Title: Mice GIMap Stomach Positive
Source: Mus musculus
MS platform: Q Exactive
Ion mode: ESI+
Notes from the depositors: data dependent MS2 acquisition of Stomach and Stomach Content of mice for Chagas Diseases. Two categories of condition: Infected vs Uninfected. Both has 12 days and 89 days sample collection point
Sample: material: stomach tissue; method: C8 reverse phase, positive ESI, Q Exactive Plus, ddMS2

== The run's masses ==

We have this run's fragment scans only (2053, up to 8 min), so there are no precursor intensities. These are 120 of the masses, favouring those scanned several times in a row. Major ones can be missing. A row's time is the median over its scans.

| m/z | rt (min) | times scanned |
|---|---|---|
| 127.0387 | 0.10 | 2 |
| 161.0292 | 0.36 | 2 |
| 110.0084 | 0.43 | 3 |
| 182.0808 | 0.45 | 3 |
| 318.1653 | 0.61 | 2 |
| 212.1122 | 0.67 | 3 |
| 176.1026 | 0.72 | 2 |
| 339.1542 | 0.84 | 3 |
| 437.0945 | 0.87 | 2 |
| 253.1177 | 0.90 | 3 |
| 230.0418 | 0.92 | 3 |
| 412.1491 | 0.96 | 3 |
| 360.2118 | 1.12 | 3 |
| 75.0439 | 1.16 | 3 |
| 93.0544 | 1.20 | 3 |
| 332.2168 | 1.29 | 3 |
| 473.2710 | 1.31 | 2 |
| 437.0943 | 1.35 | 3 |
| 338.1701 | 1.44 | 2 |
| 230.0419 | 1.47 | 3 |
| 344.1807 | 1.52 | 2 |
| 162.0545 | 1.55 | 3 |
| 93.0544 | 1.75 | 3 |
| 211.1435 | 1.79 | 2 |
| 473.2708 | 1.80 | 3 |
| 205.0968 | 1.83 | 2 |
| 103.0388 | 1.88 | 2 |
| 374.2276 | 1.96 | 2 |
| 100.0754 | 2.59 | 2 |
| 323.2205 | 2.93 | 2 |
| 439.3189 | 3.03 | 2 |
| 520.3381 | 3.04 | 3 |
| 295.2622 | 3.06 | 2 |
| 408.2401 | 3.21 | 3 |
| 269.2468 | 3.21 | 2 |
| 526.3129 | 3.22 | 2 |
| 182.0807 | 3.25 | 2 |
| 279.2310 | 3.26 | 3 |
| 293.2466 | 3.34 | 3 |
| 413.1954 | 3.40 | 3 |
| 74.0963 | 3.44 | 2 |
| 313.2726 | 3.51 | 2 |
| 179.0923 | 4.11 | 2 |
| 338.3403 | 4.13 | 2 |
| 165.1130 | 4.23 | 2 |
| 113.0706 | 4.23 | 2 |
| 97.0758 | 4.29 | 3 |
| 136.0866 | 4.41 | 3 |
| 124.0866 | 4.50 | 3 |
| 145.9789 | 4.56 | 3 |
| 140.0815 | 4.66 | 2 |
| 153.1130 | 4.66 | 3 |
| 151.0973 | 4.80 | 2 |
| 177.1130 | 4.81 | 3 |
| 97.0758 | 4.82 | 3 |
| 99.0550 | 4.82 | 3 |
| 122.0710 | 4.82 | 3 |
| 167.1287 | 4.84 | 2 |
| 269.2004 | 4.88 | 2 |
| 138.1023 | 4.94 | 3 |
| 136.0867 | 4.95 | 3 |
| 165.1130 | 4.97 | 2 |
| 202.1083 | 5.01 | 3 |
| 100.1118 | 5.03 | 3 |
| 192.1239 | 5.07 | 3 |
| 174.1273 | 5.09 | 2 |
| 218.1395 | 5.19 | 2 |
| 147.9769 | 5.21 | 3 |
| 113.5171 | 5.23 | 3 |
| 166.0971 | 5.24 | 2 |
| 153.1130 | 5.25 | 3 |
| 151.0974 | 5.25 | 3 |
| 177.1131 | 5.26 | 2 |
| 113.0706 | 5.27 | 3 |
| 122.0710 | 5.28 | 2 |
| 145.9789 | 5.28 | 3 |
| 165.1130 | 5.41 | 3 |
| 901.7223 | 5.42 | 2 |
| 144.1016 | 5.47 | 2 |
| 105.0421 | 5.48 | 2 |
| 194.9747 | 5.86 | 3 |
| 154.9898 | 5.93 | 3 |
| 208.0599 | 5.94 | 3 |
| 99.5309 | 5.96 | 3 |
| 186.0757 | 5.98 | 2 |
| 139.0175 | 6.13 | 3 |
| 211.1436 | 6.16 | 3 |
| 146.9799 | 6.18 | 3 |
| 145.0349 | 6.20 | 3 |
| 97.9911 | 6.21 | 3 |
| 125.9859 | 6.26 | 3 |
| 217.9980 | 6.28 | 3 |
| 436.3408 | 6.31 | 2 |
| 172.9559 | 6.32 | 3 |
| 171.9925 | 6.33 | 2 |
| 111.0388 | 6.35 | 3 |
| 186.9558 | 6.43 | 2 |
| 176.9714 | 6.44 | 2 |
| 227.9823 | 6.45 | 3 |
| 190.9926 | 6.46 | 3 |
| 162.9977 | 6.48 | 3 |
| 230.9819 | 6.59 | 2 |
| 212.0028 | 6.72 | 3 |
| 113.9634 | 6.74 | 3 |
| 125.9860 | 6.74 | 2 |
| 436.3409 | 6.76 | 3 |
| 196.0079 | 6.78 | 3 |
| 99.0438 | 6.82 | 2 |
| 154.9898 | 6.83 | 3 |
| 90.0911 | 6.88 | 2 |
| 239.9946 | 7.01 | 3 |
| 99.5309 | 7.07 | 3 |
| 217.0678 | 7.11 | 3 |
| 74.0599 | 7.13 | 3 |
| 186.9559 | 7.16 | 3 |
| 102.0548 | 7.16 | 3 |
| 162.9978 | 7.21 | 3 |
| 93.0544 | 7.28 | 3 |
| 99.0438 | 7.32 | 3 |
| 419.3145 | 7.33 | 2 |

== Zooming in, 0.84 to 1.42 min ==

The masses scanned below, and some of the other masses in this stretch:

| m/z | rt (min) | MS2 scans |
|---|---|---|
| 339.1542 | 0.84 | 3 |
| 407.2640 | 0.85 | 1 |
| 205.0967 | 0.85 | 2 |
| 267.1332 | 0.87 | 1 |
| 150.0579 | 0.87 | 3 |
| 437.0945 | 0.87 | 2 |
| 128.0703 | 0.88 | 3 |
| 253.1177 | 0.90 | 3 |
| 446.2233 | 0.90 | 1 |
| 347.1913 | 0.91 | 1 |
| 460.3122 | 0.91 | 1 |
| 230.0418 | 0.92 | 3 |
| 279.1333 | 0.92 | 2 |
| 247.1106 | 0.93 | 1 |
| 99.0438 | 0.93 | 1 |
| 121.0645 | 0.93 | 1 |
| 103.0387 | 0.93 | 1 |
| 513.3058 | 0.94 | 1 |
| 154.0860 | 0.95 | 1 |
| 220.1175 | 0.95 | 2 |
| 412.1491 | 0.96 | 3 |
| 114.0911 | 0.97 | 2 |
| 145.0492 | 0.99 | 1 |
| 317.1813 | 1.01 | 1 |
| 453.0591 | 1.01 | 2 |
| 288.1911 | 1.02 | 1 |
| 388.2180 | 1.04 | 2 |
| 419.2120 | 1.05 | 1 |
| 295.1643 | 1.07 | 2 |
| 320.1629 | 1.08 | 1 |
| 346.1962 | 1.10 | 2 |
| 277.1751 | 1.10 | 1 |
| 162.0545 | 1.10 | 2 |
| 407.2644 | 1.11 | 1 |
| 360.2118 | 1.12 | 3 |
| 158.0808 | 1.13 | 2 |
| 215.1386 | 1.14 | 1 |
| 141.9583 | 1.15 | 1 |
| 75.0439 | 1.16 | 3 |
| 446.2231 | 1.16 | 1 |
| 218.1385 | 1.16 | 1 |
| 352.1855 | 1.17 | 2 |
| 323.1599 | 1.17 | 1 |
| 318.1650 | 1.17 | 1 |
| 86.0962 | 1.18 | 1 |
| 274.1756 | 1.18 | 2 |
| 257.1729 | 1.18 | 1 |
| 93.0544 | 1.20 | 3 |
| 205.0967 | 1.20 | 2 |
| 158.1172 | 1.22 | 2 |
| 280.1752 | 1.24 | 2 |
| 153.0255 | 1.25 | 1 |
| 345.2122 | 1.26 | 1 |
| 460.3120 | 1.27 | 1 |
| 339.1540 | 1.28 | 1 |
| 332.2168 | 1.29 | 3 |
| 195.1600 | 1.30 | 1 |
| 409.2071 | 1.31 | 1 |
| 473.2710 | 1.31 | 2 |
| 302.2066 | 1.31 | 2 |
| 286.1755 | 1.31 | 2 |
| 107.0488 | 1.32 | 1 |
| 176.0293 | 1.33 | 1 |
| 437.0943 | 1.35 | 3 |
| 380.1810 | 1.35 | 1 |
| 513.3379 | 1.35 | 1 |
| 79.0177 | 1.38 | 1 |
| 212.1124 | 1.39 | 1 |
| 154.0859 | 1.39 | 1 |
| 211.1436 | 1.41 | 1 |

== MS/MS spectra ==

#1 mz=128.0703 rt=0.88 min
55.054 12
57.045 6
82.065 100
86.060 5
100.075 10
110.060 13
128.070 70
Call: Ion formula C6H10NO2+; adduct and structure open. (p = 0.99).
Annotated peaks:
m/z 55.054 C4H7+ (C2H3NO2 lost)
m/z 82.065 C5H8N+ (CH2O2 lost)
m/z 86.060 C4H8NO+ (C2H2O lost)
m/z 100.075 C5H10NO+ (CO lost)
m/z 110.060 C6H8NO+ (H2O lost)
m/z 128.070 C6H10NO2+ (precursor)

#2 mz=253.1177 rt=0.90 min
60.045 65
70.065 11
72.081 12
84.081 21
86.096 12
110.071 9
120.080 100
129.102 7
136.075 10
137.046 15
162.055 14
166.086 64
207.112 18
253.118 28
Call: C12H16N2O4, [M+H]+: Ser-phe or an isomer (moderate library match). NC(CO)C(=O)NC(Cc1ccccc1)C(=O)O. Compound class: Organic acids and derivatives > Carboxylic acids and derivatives.
Annotated peaks:
m/z 60.045 C2H6NO+
m/z 70.065 C4H8N+
m/z 72.081 C4H10N+
m/z 84.081 C5H10N+
m/z 86.096 C5H12N+
m/z 120.080 C8H10N+
m/z 129.102 C6H13N2O+
m/z 136.075 C8H10NO+
m/z 166.086 C9H12NO2+ (C3H5NO2 lost)
m/z 207.112 C11H15N2O2+ (CH2O2 lost)
m/z 253.118 C12H17N2O4+ (precursor)

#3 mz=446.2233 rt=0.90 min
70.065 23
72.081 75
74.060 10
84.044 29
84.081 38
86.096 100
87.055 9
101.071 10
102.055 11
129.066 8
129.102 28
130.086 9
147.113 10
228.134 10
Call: C18H32N5O8+; most likely C18H31N5O8 as [M+H]+. No structure assigned. (p = 0.91).
Annotated peaks:
m/z 70.065 C4H8N+
m/z 72.081 C4H10N+
m/z 74.060 C3H8NO+
m/z 84.044 C4H6NO+
m/z 84.081 C5H10N+
m/z 86.096 C5H12N+
m/z 87.055 C3H7N2O+
m/z 101.071 C4H9N2O+
m/z 102.055 C4H8NO2+
m/z 129.066 C5H9N2O2+
m/z 129.102 C6H13N2O+
m/z 130.086 C6H12NO2+
m/z 147.113 C6H15N2O2+
m/z 228.134 C10H18N3O3+

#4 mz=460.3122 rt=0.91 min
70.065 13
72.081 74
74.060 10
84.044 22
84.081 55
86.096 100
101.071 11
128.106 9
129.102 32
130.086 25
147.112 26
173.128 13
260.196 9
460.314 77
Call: C21H42N5O6+; most likely C21H41N5O6 as [M+H]+. No structure assigned. (p = 0.98). Likely class: Polypeptides.
Annotated peaks:
m/z 70.065 C4H8N+
m/z 72.081 C4H10N+
m/z 74.060 C3H8NO+
m/z 84.044 C4H6NO+
m/z 84.081 C5H10N+
m/z 86.096 C5H12N+
m/z 101.071 C4H9N2O+
m/z 128.106 C7H14NO+
m/z 129.102 C6H13N2O+
m/z 130.086 C6H12NO2+
m/z 147.112 C6H15N2O2+
m/z 173.128 C8H17N2O2+
m/z 260.196 C12H26N3O3+
m/z 460.314 C21H42N5O6+ (precursor)

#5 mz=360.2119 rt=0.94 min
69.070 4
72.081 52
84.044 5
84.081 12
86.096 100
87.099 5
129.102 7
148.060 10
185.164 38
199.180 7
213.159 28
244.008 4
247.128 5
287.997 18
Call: C16H30N3O6+; most likely C16H29N3O6 as [M+H]+. No structure assigned. (p = 0.96). Likely class: Polypeptides.
Annotated peaks:
m/z 69.070 C5H9+
m/z 72.081 C4H10N+
m/z 84.044 C4H6NO+
m/z 84.081 C5H10N+
m/z 86.096 C5H12N+
m/z 129.102 C6H13N2O+
m/z 148.060 C5H10NO4+
m/z 185.164 C10H21N2O+
m/z 199.180 C11H23N2O+
m/z 213.159 C11H21N2O2+
m/z 247.128 C10H19N2O5+
Structure candidates for C16H29N3O6 [M+H]+, most likely first:
Ile-Val-Glu, CCC(C)C(N)C(=O)NC(C(=O)NC(CCC(=O)O)C(=O)O)C(C)C: 0.48
Leu-Val-Glu, CC(C)CC(N)C(=O)NC(C(=O)NC(CCC(=O)O)C(=O)O)C(C)C: 0.06
Val-Ile-Glu, CCC(C)C(NC(=O)C(N)C(C)C)C(=O)NC(CCC(=O)O)C(=O)O: 0.04
other: 0.42

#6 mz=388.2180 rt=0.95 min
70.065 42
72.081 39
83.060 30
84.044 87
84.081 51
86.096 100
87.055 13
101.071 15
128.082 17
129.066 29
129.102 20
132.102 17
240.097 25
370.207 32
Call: Tentative composition C16H30N5O6+. (p = 0.56).
Annotated peaks:
m/z 70.065 C4H8N+
m/z 72.081 C4H10N+
m/z 83.060 C4H7N2+
m/z 84.044 C4H6NO+
m/z 84.081 C5H10N+
m/z 86.096 C5H12N+
m/z 87.055 C3H7N2O+
m/z 101.071 C4H9N2O+
m/z 128.082 C5H10N3O+
m/z 129.066 C5H9N2O2+
m/z 129.102 C6H13N2O+
m/z 132.102 C6H14NO2+
m/z 240.097 C10H14N3O4+
m/z 370.207 C16H28N5O5+ (H2O lost)

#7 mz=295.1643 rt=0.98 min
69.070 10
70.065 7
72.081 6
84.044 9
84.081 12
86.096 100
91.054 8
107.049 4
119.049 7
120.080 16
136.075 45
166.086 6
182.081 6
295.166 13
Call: H-Leu-Tyr-OH, CC(C)CC(N)C(=O)NC(Cc1ccc(O)cc1)C(=O)O or a close isomer (C15H22N2O4, [M+H]+). (p = 0.96). Likely class: Carboxylic acids and derivatives.
Annotated peaks:
m/z 69.070 C5H9+
m/z 70.065 C4H8N+
m/z 72.081 C4H10N+
m/z 84.044 C4H6NO+
m/z 84.081 C5H10N+
m/z 86.096 C5H12N+
m/z 91.054 C7H7+
m/z 107.049 C7H7O+
m/z 119.049 C8H7O+
m/z 120.080 C8H10N+
m/z 136.075 C8H10NO+
m/z 166.086 C9H12NO2+
m/z 182.081 C9H12NO3+
m/z 295.166 C15H23N2O4+ (precursor)
Structure candidates for C15H22N2O4 [M+H]+, most likely first:
H-Leu-Tyr-OH, CC(C)CC(N)C(=O)NC(Cc1ccc(O)cc1)C(=O)O: 0.45
Ile-Tyr, CCC(C)C(N)C(=O)NC(Cc1ccc(O)cc1)C(=O)O: 0.07
other: 0.48

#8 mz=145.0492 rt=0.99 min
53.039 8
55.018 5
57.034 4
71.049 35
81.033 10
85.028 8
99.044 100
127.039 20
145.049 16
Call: Ion formula C6H9O4+; adduct and structure open. (p = 1.00).
Annotated peaks:
m/z 53.039 C4H5+ (C2H4O4 lost)
m/z 55.018 C3H3O+ (C3H6O3 lost)
m/z 57.034 C3H5O+ (C3H4O3 lost)
m/z 71.049 C4H7O+ (C2H2O3 lost)
m/z 81.033 C5H5O+ (CH2O2 + H2O lost)
m/z 85.028 C4H5O2+ (C2H4O2 lost)
m/z 99.044 C5H7O2+ (CH2O2 lost)
m/z 127.039 C6H7O3+ (H2O lost)
m/z 145.049 C6H9O4+ (precursor)

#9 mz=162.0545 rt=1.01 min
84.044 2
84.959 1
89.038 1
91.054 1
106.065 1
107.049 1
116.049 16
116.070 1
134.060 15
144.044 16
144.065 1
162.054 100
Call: Ion formula C9H8NO2+; adduct and structure open. (p = 1.00). Likely class: Quinolines and derivatives. May be an in-source fragment.
Annotated peaks:
m/z 89.038 C7H5+ (C2H3NO2 lost)
m/z 91.054 C7H7+ (C2HNO2 lost)
m/z 106.065 C7H8N+ (C2O2 lost)
m/z 107.049 C7H7O+ (C2HNO lost)
m/z 116.049 C8H6N+ (CH2O2 lost)
m/z 134.060 C8H8NO+ (CO lost)
m/z 144.044 C9H6NO+ (H2O lost)
m/z 162.054 C9H8NO2+ (precursor)

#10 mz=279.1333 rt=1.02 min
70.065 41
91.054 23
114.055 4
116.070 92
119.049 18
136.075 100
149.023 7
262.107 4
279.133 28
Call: Putatively tyrosyl-proline (C14H18N2O4, [M+H]+): NC(Cc1ccc(O)cc1)C(=O)N1CCCC1C(=O)O. Compound class: Organic acids and derivatives / Carboxylic acids and derivatives.
Annotated peaks:
m/z 70.065 C4H8N+ pyrrolinium (proline/pyrrolidine immonium)
m/z 91.054 C7H7+ benzyl/tropylium
m/z 114.055 C5H8NO2+ (piece *N1CCCC1C(=O)O)
m/z 116.070 C5H10NO2+ (piece *N1CCCC1C(=O)O)
m/z 119.049 C8H7O+
m/z 136.075 C8H10NO+ tyrosine immonium
m/z 149.023 C8H5O3+
m/z 262.107 C14H16NO4+ (NH3 lost)
m/z 279.133 C14H19N2O4+ (precursor)

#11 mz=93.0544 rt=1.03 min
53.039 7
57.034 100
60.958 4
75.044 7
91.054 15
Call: C3H9O3+; most likely C3H8O3 as [M+H]+. No structure assigned. (p = 1.00). Likely class: Organooxygen compounds.
Annotated peaks:
m/z 57.034 C3H5O+ (2 H2O lost)
m/z 75.044 C3H7O2+ (H2O lost)
Structure candidates for C3H8O3 [M+H]+, most likely first:
Glycerol, OCC(O)CO: 0.62
other: 0.38

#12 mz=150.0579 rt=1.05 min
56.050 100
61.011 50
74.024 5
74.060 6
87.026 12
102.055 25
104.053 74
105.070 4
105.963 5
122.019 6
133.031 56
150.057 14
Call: [M+H]+ of Methionine (C5H11NO2S); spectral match. CSCCC(N)C(=O)O. Class: Carboxylic acids and derivatives.
Annotated peaks:
m/z 56.050 C3H6N+ (C2H6O2S lost)
m/z 61.011 C2H5S+ (C3H7NO2 lost)
m/z 74.024 C2H4NO2+ (C3H8S lost)
m/z 74.060 C3H8NO+ (C2H4OS lost)
m/z 87.026 C4H7S+ (CH5NO2 lost)
m/z 102.055 C4H8NO2+ (CH4S lost)
m/z 104.053 C4H10NS+ (CH2O2 lost)
m/z 133.031 C5H9O2S+ (NH3 lost)
m/z 150.057 C5H12NO2S+ (precursor)

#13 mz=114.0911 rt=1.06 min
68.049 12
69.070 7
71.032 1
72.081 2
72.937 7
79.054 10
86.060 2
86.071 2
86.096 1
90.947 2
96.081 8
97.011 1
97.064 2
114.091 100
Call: Ion formula C6H12NO+; adduct and structure open. (p = 1.00).
Annotated peaks:
m/z 68.049 C4H6N+ (C2H6O lost)
m/z 69.070 C5H9+ (CH3NO lost)
m/z 72.081 C4H10N+ (C2H2O lost)
m/z 79.054 C6H7+ (H2O + NH3 lost)
m/z 86.060 C4H8NO+ (C2H4 lost)
m/z 86.096 C5H12N+ (CO lost)
m/z 96.081 C6H10N+ (H2O lost)
m/z 97.064 C6H9O+ (NH3 lost)
m/z 114.091 C6H12NO+ (precursor)

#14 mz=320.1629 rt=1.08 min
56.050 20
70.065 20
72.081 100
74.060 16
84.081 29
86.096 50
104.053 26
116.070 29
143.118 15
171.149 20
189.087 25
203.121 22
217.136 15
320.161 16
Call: C13H26N3O4S+; most likely C13H25N3O4S as [M+H]+. No structure assigned. (p = 0.98). Likely class: Carboxylic acids and derivatives.
Annotated peaks:
m/z 56.050 C3H6N+
m/z 70.065 C4H8N+
m/z 72.081 C4H10N+
m/z 74.060 C3H8NO+
m/z 84.081 C5H10N+
m/z 86.096 C5H12N+
m/z 104.053 C4H10NS+
m/z 116.070 C5H10NO2+
m/z 143.118 C7H15N2O+
m/z 171.149 C9H19N2O+
m/z 189.087 C7H13N2O4+
m/z 203.121 C9H19N2OS+
m/z 217.136 C10H21N2OS+
m/z 320.161 C13H26N3O4S+ (precursor)

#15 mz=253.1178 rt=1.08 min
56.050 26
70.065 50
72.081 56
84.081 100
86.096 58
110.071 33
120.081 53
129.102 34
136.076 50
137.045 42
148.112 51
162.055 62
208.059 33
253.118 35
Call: C12H17N2O4+; most likely C12H16N2O4 as [M+H]+. No structure assigned. (p = 0.82).
Annotated peaks:
m/z 56.050 C3H6N+
m/z 70.065 C4H8N+
m/z 72.081 C4H10N+
m/z 84.081 C5H10N+
m/z 86.096 C5H12N+
m/z 120.081 C8H10N+
m/z 129.102 C6H13N2O+
m/z 136.076 C8H10NO+
m/z 148.112 C10H14N+
m/z 162.055 C9H8NO2+ (C3H9NO2 lost)
m/z 208.059 C10H10NO4+ (C2H7N lost)
m/z 253.118 C12H17N2O4+ (precursor)
Structure candidates for C12H16N2O4 [M+H]+, most likely first:
CC(N)C(=O)NC(Cc1ccc(O)cc1)C(=O)O: 0.10
other: 0.90

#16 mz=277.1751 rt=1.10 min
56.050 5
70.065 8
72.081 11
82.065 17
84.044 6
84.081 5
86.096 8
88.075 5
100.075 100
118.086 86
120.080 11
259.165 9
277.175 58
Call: C12H25N2O5+; most likely C12H24N2O5 as [M+H]+. No structure assigned. (p = 0.98). Likely class: Carboxylic acids and derivatives.
Annotated peaks:
m/z 56.050 C3H6N+
m/z 70.065 C4H8N+
m/z 72.081 C4H10N+
m/z 82.065 C5H8N+
m/z 84.044 C4H6NO+
m/z 84.081 C5H10N+
m/z 86.096 C5H12N+
m/z 88.075 C4H10NO+
m/z 100.075 C5H10NO+
m/z 118.086 C5H12NO2+
m/z 120.080 C8H10N+
m/z 259.165 C12H23N2O4+ (H2O lost)
m/z 277.175 C12H25N2O5+ (precursor)

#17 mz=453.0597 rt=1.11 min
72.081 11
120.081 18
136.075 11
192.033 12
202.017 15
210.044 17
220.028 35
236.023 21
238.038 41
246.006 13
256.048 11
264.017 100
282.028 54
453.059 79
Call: By mass alone: 136.075 C8H10NO+, 120.081 C8H10N+, 72.081 C4H10N+. Commonly read as 120.081 (phenylalanine immonium), though other structures fit.

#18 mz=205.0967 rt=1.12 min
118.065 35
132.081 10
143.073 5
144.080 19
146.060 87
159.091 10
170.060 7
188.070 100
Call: C11H12N2O2, seen as [M+H]+. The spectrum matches Tryptophan, NC(Cc1c[nH]c2ccccc12)C(=O)O (MSI level 2). Class: Organoheterocyclic compounds > Indoles and derivatives.
Annotated peaks:
m/z 118.065 C8H8N+ (piece *c1c[nH]c2ccccc12)
m/z 132.081 C9H10N+ (piece *Cc1c[nH]c2ccccc12)
m/z 144.080 C10H10N+ (CH3NO2 lost)
m/z 146.060 C9H8NO+ (C2H5NO lost)
m/z 159.091 C10H11N2+ tryptophan immonium
m/z 170.060 C11H8NO+ (H2O + NH3 lost)
m/z 188.070 C11H10NO2+ (NH3 lost)

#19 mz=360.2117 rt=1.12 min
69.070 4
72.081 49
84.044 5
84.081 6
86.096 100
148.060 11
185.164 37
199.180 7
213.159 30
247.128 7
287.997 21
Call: C16H30N3O6+; most likely C16H29N3O6 as [M+H]+. No structure assigned. (p = 0.97). Likely class: Polypeptides.
Annotated peaks:
m/z 69.070 C5H9+
m/z 72.081 C4H10N+
m/z 84.044 C4H6NO+
m/z 84.081 C5H10N+
m/z 86.096 C5H12N+
m/z 148.060 C5H10NO4+
m/z 185.164 C10H21N2O+
m/z 199.180 C11H23N2O+
m/z 213.159 C11H21N2O2+
m/z 247.128 C10H19N2O5+
Structure candidates for C16H29N3O6 [M+H]+, most likely first:
Ile-Val-Glu, CCC(C)C(N)C(=O)NC(C(=O)NC(CCC(=O)O)C(=O)O)C(C)C: 0.48
Leu-Val-Glu, CC(C)CC(N)C(=O)NC(C(=O)NC(CCC(=O)O)C(=O)O)C(C)C: 0.06
Val-Ile-Glu, CCC(C)C(NC(=O)C(N)C(C)C)C(=O)NC(CCC(=O)O)C(=O)O: 0.04
other: 0.42

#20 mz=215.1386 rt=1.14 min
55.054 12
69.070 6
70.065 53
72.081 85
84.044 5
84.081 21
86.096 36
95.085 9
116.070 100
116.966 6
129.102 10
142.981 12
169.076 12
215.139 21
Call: C10H19N2O3+; most likely C10H18N2O3 as [M+H]+. No structure assigned. (p = 0.90). Likely class: Carboxylic acids and derivatives.
Annotated peaks:
m/z 55.054 C4H7+
m/z 69.070 C5H9+
m/z 70.065 C4H8N+
m/z 72.081 C4H10N+
m/z 84.044 C4H6NO+
m/z 84.081 C5H10N+
m/z 86.096 C5H12N+
m/z 95.085 C7H11+
m/z 116.070 C5H10NO2+ (C5H9NO lost)
m/z 129.102 C6H13N2O+ (C4H6O2 lost)
m/z 215.139 C10H19N2O3+ (precursor)

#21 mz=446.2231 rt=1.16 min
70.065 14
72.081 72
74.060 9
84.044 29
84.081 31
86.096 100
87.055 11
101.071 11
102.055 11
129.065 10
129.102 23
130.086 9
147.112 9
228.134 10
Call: C18H32N5O8+; most likely C18H31N5O8 as [M+H]+. No structure assigned. (p = 0.91).
Annotated peaks:
m/z 70.065 C4H8N+
m/z 72.081 C4H10N+
m/z 74.060 C3H8NO+
m/z 84.044 C4H6NO+
m/z 84.081 C5H10N+
m/z 86.096 C5H12N+
m/z 87.055 C3H7N2O+
m/z 101.071 C4H9N2O+
m/z 102.055 C4H8NO2+
m/z 129.065 C5H9N2O2+
m/z 129.102 C6H13N2O+
m/z 130.086 C6H12NO2+
m/z 147.112 C6H15N2O2+
m/z 228.134 C10H18N3O3+

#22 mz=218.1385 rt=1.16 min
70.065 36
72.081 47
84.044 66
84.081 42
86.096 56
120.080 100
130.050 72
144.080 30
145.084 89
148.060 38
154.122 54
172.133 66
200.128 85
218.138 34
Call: Ion formula C10H20NO4+; adduct and structure open. (p = 0.94).
Annotated peaks:
m/z 70.065 C4H8N+
m/z 72.081 C4H10N+
m/z 84.044 C4H6NO+
m/z 84.081 C5H10N+
m/z 86.096 C5H12N+
m/z 120.080 C8H10N+
m/z 130.050 C5H8NO3+ (C5H12O lost)
m/z 148.060 C5H10NO4+ (C5H10 lost)
m/z 154.122 C9H16NO+ (CH2O2 + H2O lost)
m/z 172.133 C9H18NO2+ (CH2O2 lost)
m/z 200.128 C10H18NO3+ (H2O lost)
m/z 218.138 C10H20NO4+ (precursor)

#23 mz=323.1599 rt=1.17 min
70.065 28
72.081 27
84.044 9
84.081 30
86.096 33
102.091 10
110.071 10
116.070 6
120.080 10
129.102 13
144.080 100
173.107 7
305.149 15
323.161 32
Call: C16H23N2O5+; most likely C16H22N2O5 as [M+H]+. No structure assigned. (p = 0.96).
Annotated peaks:
m/z 70.065 C4H8N+
m/z 72.081 C4H10N+
m/z 84.044 C4H6NO+
m/z 84.081 C5H10N+
m/z 86.096 C5H12N+
m/z 102.091 C5H12NO+
m/z 116.070 C5H10NO2+
m/z 120.080 C8H10N+
m/z 129.102 C6H13N2O+
m/z 144.080 C10H10N+
m/z 173.107 C11H13N2+
m/z 305.149 C16H21N2O4+ (H2O lost)
m/z 323.161 C16H23N2O5+ (precursor)

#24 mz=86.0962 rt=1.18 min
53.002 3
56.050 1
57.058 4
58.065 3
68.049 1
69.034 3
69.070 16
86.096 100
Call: Ion formula C5H12N+; adduct and structure open. May be an in-source fragment. (p = 1.00).
Annotated peaks:
m/z 56.050 C3H6N+ (C2H6 lost)
m/z 58.065 C3H8N+ (C2H4 lost)
m/z 69.070 C5H9+ (NH3 lost)
m/z 86.096 C5H12N+ (precursor)

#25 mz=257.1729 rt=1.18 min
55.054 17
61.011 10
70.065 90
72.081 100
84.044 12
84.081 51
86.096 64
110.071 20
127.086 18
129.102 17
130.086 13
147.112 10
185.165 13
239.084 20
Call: By mass alone: 110.071 C5H8N3+, 86.096 C5H12N+, 84.081 C5H10N+, 72.081 C4H10N+, 70.065 C4H8N+, 55.054 C4H7+. Commonly read as 110.071 (histidine immonium), 86.096 (leucine or isoleucine immonium), 84.081 (lysine or pipecolate immonium), though other structures fit.

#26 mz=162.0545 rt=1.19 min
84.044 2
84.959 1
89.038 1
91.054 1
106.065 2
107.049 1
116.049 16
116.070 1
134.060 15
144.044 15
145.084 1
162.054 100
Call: Ion formula C9H8NO2+; adduct and structure open. (p = 1.00).
Annotated peaks:
m/z 89.038 C7H5+ (C2H3NO2 lost)
m/z 91.054 C7H7+ (C2HNO2 lost)
m/z 106.065 C7H8N+ (C2O2 lost)
m/z 107.049 C7H7O+ (C2HNO lost)
m/z 116.049 C8H6N+ (CH2O2 lost)
m/z 134.060 C8H8NO+ (CO lost)
m/z 144.044 C9H6NO+ (H2O lost)
m/z 162.054 C9H8NO2+ (precursor)

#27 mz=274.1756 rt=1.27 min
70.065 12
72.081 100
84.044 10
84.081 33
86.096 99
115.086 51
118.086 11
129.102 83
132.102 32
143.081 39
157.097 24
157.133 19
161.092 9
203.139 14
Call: C12H24N3O4+; most likely C12H23N3O4 as [M+H]+. No structure assigned. (p = 0.98).
Annotated peaks:
m/z 70.065 C4H8N+
m/z 72.081 C4H10N+
m/z 84.044 C4H6NO+
m/z 84.081 C5H10N+
m/z 86.096 C5H12N+
m/z 115.086 C5H11N2O+
m/z 118.086 C5H12NO2+
m/z 129.102 C6H13N2O+
m/z 132.102 C6H14NO2+
m/z 143.081 C6H11N2O2+
m/z 157.097 C7H13N2O2+
m/z 157.133 C8H17N2O+
m/z 161.092 C6H13N2O3+
m/z 203.139 C9H19N2O3+ (C3H5NO lost)
Structure candidates for C12H23N3O4 [M+H]+, most likely first:
Ala-Ala-Ile, CCC(C)C(NC(=O)C(C)NC(=O)C(C)N)C(=O)O: 0.12
Gly-Val-Val, CC(C)C(NC(=O)C(NC(=O)CN)C(C)C)C(=O)O: 0.12
other: 0.76

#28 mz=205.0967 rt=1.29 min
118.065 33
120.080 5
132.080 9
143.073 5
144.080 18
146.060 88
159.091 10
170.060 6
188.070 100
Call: C11H12N2O2, seen as [M+H]+. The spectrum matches Tryptophan, NC(Cc1c[nH]c2ccccc12)C(=O)O (MSI level 2). (Organoheterocyclic compounds > Indoles and derivatives).
Annotated peaks:
m/z 118.065 C8H8N+ (piece *c1c[nH]c2ccccc12)
m/z 132.080 C9H10N+ (piece *Cc1c[nH]c2ccccc12)
m/z 144.080 C10H10N+ (CH3NO2 lost)
m/z 146.060 C9H8NO+ (C2H5NO lost)
m/z 159.091 C10H11N2+ tryptophan immonium
m/z 170.060 C11H8NO+ (H2O + NH3 lost)
m/z 188.070 C11H10NO2+ (NH3 lost)

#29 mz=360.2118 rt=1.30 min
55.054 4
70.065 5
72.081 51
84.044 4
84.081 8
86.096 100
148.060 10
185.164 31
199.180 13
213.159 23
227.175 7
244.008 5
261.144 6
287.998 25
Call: C16H30N3O6+; most likely C16H29N3O6 as [M+H]+. No structure assigned. (p = 0.95). Likely class: Polypeptides.
Annotated peaks:
m/z 55.054 C4H7+
m/z 70.065 C4H8N+
m/z 72.081 C4H10N+
m/z 84.044 C4H6NO+
m/z 84.081 C5H10N+
m/z 86.096 C5H12N+
m/z 148.060 C5H10NO4+
m/z 185.164 C10H21N2O+
m/z 199.180 C11H23N2O+
m/z 213.159 C11H21N2O2+
m/z 227.175 C12H23N2O2+
m/z 261.144 C11H21N2O5+ (C5H9NO lost)
Structure candidates for C16H29N3O6 [M+H]+, most likely first:
Ile-Val-Glu, CCC(C)C(N)C(=O)NC(C(=O)NC(CCC(=O)O)C(=O)O)C(C)C: 0.48
Leu-Val-Glu, CC(C)CC(N)C(=O)NC(C(=O)NC(CCC(=O)O)C(=O)O)C(C)C: 0.06
Val-Ile-Glu, CCC(C)C(NC(=O)C(N)C(C)C)C(=O)NC(CCC(=O)O)C(=O)O: 0.04
other: 0.42

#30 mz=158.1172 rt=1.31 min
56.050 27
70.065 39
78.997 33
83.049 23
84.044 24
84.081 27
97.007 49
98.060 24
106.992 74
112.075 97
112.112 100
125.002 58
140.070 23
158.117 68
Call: Ion formula C8H16NO2+; adduct and structure open. (p = 0.96).
Annotated peaks:
m/z 56.050 C3H6N+
m/z 70.065 C4H8N+ (C4H8O2 lost)
m/z 83.049 C5H7O+ (C3H9NO lost)
m/z 84.044 C4H6NO+ (C4H10O lost)
m/z 84.081 C5H10N+ (C3H6O2 lost)
m/z 98.060 C5H8NO+ (C3H8O lost)
m/z 112.075 C6H10NO+ (C2H6O lost)
m/z 112.112 C7H14N+ (CH2O2 lost)
m/z 158.117 C8H16NO2+ (precursor)

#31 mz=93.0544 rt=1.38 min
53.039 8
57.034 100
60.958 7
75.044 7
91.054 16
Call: C3H9O3+; most likely C3H8O3 as [M+H]+. No structure assigned. (p = 1.00). Likely class: Organooxygen compounds.
Annotated peaks:
m/z 57.034 C3H5O+ (2 H2O lost)
m/z 75.044 C3H7O2+ (H2O lost)
Structure candidates for C3H8O3 [M+H]+, most likely first:
Glycerol, OCC(O)CO: 0.62
other: 0.38

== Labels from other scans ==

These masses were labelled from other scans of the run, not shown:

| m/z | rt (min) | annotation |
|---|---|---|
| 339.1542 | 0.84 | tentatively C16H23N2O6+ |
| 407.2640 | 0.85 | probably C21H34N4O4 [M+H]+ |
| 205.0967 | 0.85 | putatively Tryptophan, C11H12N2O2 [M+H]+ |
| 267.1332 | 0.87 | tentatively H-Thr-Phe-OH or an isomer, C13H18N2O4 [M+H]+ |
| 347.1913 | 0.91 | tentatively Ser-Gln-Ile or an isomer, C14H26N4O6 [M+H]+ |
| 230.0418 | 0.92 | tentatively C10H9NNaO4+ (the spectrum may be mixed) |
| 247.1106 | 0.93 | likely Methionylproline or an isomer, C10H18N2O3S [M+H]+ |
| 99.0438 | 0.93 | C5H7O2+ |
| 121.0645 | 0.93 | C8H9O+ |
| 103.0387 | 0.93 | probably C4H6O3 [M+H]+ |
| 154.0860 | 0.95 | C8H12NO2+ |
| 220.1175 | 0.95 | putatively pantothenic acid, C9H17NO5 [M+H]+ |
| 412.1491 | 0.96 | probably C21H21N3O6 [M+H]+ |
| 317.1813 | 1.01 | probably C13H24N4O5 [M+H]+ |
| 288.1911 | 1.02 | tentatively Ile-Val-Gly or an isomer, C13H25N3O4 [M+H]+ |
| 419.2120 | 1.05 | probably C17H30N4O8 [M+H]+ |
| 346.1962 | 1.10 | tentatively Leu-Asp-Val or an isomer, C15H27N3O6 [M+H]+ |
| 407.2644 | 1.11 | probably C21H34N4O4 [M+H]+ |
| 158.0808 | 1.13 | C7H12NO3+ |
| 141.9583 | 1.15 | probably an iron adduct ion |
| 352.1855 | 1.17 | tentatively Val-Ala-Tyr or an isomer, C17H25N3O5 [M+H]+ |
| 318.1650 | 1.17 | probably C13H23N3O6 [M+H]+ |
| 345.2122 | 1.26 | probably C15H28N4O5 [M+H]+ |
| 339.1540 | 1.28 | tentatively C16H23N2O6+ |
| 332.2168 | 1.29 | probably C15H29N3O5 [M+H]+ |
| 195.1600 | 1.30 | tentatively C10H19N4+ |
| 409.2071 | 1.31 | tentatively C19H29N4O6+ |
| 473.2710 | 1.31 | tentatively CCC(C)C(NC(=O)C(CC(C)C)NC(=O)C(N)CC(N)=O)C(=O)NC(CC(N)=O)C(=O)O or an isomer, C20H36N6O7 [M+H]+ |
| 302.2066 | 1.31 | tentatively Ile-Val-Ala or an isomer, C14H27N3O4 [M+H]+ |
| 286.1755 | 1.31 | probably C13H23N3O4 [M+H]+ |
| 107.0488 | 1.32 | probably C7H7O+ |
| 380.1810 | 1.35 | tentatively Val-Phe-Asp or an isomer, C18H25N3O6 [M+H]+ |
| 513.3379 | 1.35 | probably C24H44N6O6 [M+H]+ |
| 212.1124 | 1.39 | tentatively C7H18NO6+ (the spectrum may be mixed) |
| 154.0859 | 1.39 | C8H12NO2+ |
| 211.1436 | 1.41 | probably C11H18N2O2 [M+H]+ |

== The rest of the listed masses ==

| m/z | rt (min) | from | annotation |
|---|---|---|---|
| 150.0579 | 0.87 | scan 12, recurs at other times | putatively Methionine, C5H11NO2S [M+H]+ (perhaps background, or a peak's tail) |
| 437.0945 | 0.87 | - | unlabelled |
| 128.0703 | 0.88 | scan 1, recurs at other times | C6H10NO2+ (perhaps background, or a peak's tail) |
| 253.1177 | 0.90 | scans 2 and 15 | tentatively Ser-phe or an isomer, C12H16N2O4 [M+H]+ |
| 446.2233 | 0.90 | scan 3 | probably C18H31N5O8 [M+H]+ |
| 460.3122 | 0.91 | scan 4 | probably C21H41N5O6 [M+H]+ |
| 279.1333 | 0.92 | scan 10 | putatively tyrosyl-proline, C14H18N2O4 [M+H]+ |
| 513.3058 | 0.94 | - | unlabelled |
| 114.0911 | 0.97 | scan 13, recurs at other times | C6H12NO+ (perhaps background, or a peak's tail) |
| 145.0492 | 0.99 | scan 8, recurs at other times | C6H9O4+ (perhaps background, or a peak's tail) |
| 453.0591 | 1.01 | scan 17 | unlabelled |
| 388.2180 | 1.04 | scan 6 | tentatively C16H30N5O6+ |
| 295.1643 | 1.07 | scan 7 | H-Leu-Tyr-OH or an isomer, C15H22N2O4 [M+H]+ |
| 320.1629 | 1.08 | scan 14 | probably C13H25N3O4S [M+H]+ |
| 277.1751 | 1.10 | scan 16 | probably C12H24N2O5 [M+H]+ |
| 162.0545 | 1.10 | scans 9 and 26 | C9H8NO2+ |
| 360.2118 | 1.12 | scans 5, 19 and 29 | probably C16H29N3O6 [M+H]+ |
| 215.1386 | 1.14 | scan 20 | probably C10H18N2O3 [M+H]+ |
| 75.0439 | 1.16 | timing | probably [M+H-H2O]+ of the molecule that gives 93.0544 (C3H8O3) |
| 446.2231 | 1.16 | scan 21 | probably C18H31N5O8 [M+H]+ |
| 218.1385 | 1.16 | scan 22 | C10H20NO4+ |
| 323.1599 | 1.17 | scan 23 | probably C16H22N2O5 [M+H]+ |
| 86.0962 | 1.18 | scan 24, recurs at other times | C5H12N+ (perhaps background, or a peak's tail) |
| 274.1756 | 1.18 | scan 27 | probably C12H23N3O4 [M+H]+ |
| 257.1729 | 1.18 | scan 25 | unlabelled |
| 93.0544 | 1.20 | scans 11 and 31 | probably C3H8O3 [M+H]+ |
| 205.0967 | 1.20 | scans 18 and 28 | putatively Tryptophan, C11H12N2O2 [M+H]+ |
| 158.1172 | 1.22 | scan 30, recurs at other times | C8H16NO2+ (perhaps background, or a peak's tail) |
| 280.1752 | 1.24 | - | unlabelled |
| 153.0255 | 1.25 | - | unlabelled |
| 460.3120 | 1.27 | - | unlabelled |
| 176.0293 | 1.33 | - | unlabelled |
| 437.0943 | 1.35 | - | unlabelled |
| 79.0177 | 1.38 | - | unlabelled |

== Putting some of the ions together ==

- At 1.20 min, 2 masses probably come from one molecule, C3H8O3: 93.0544 [M+H]+ and 75.0439 [M+H-H2O]+.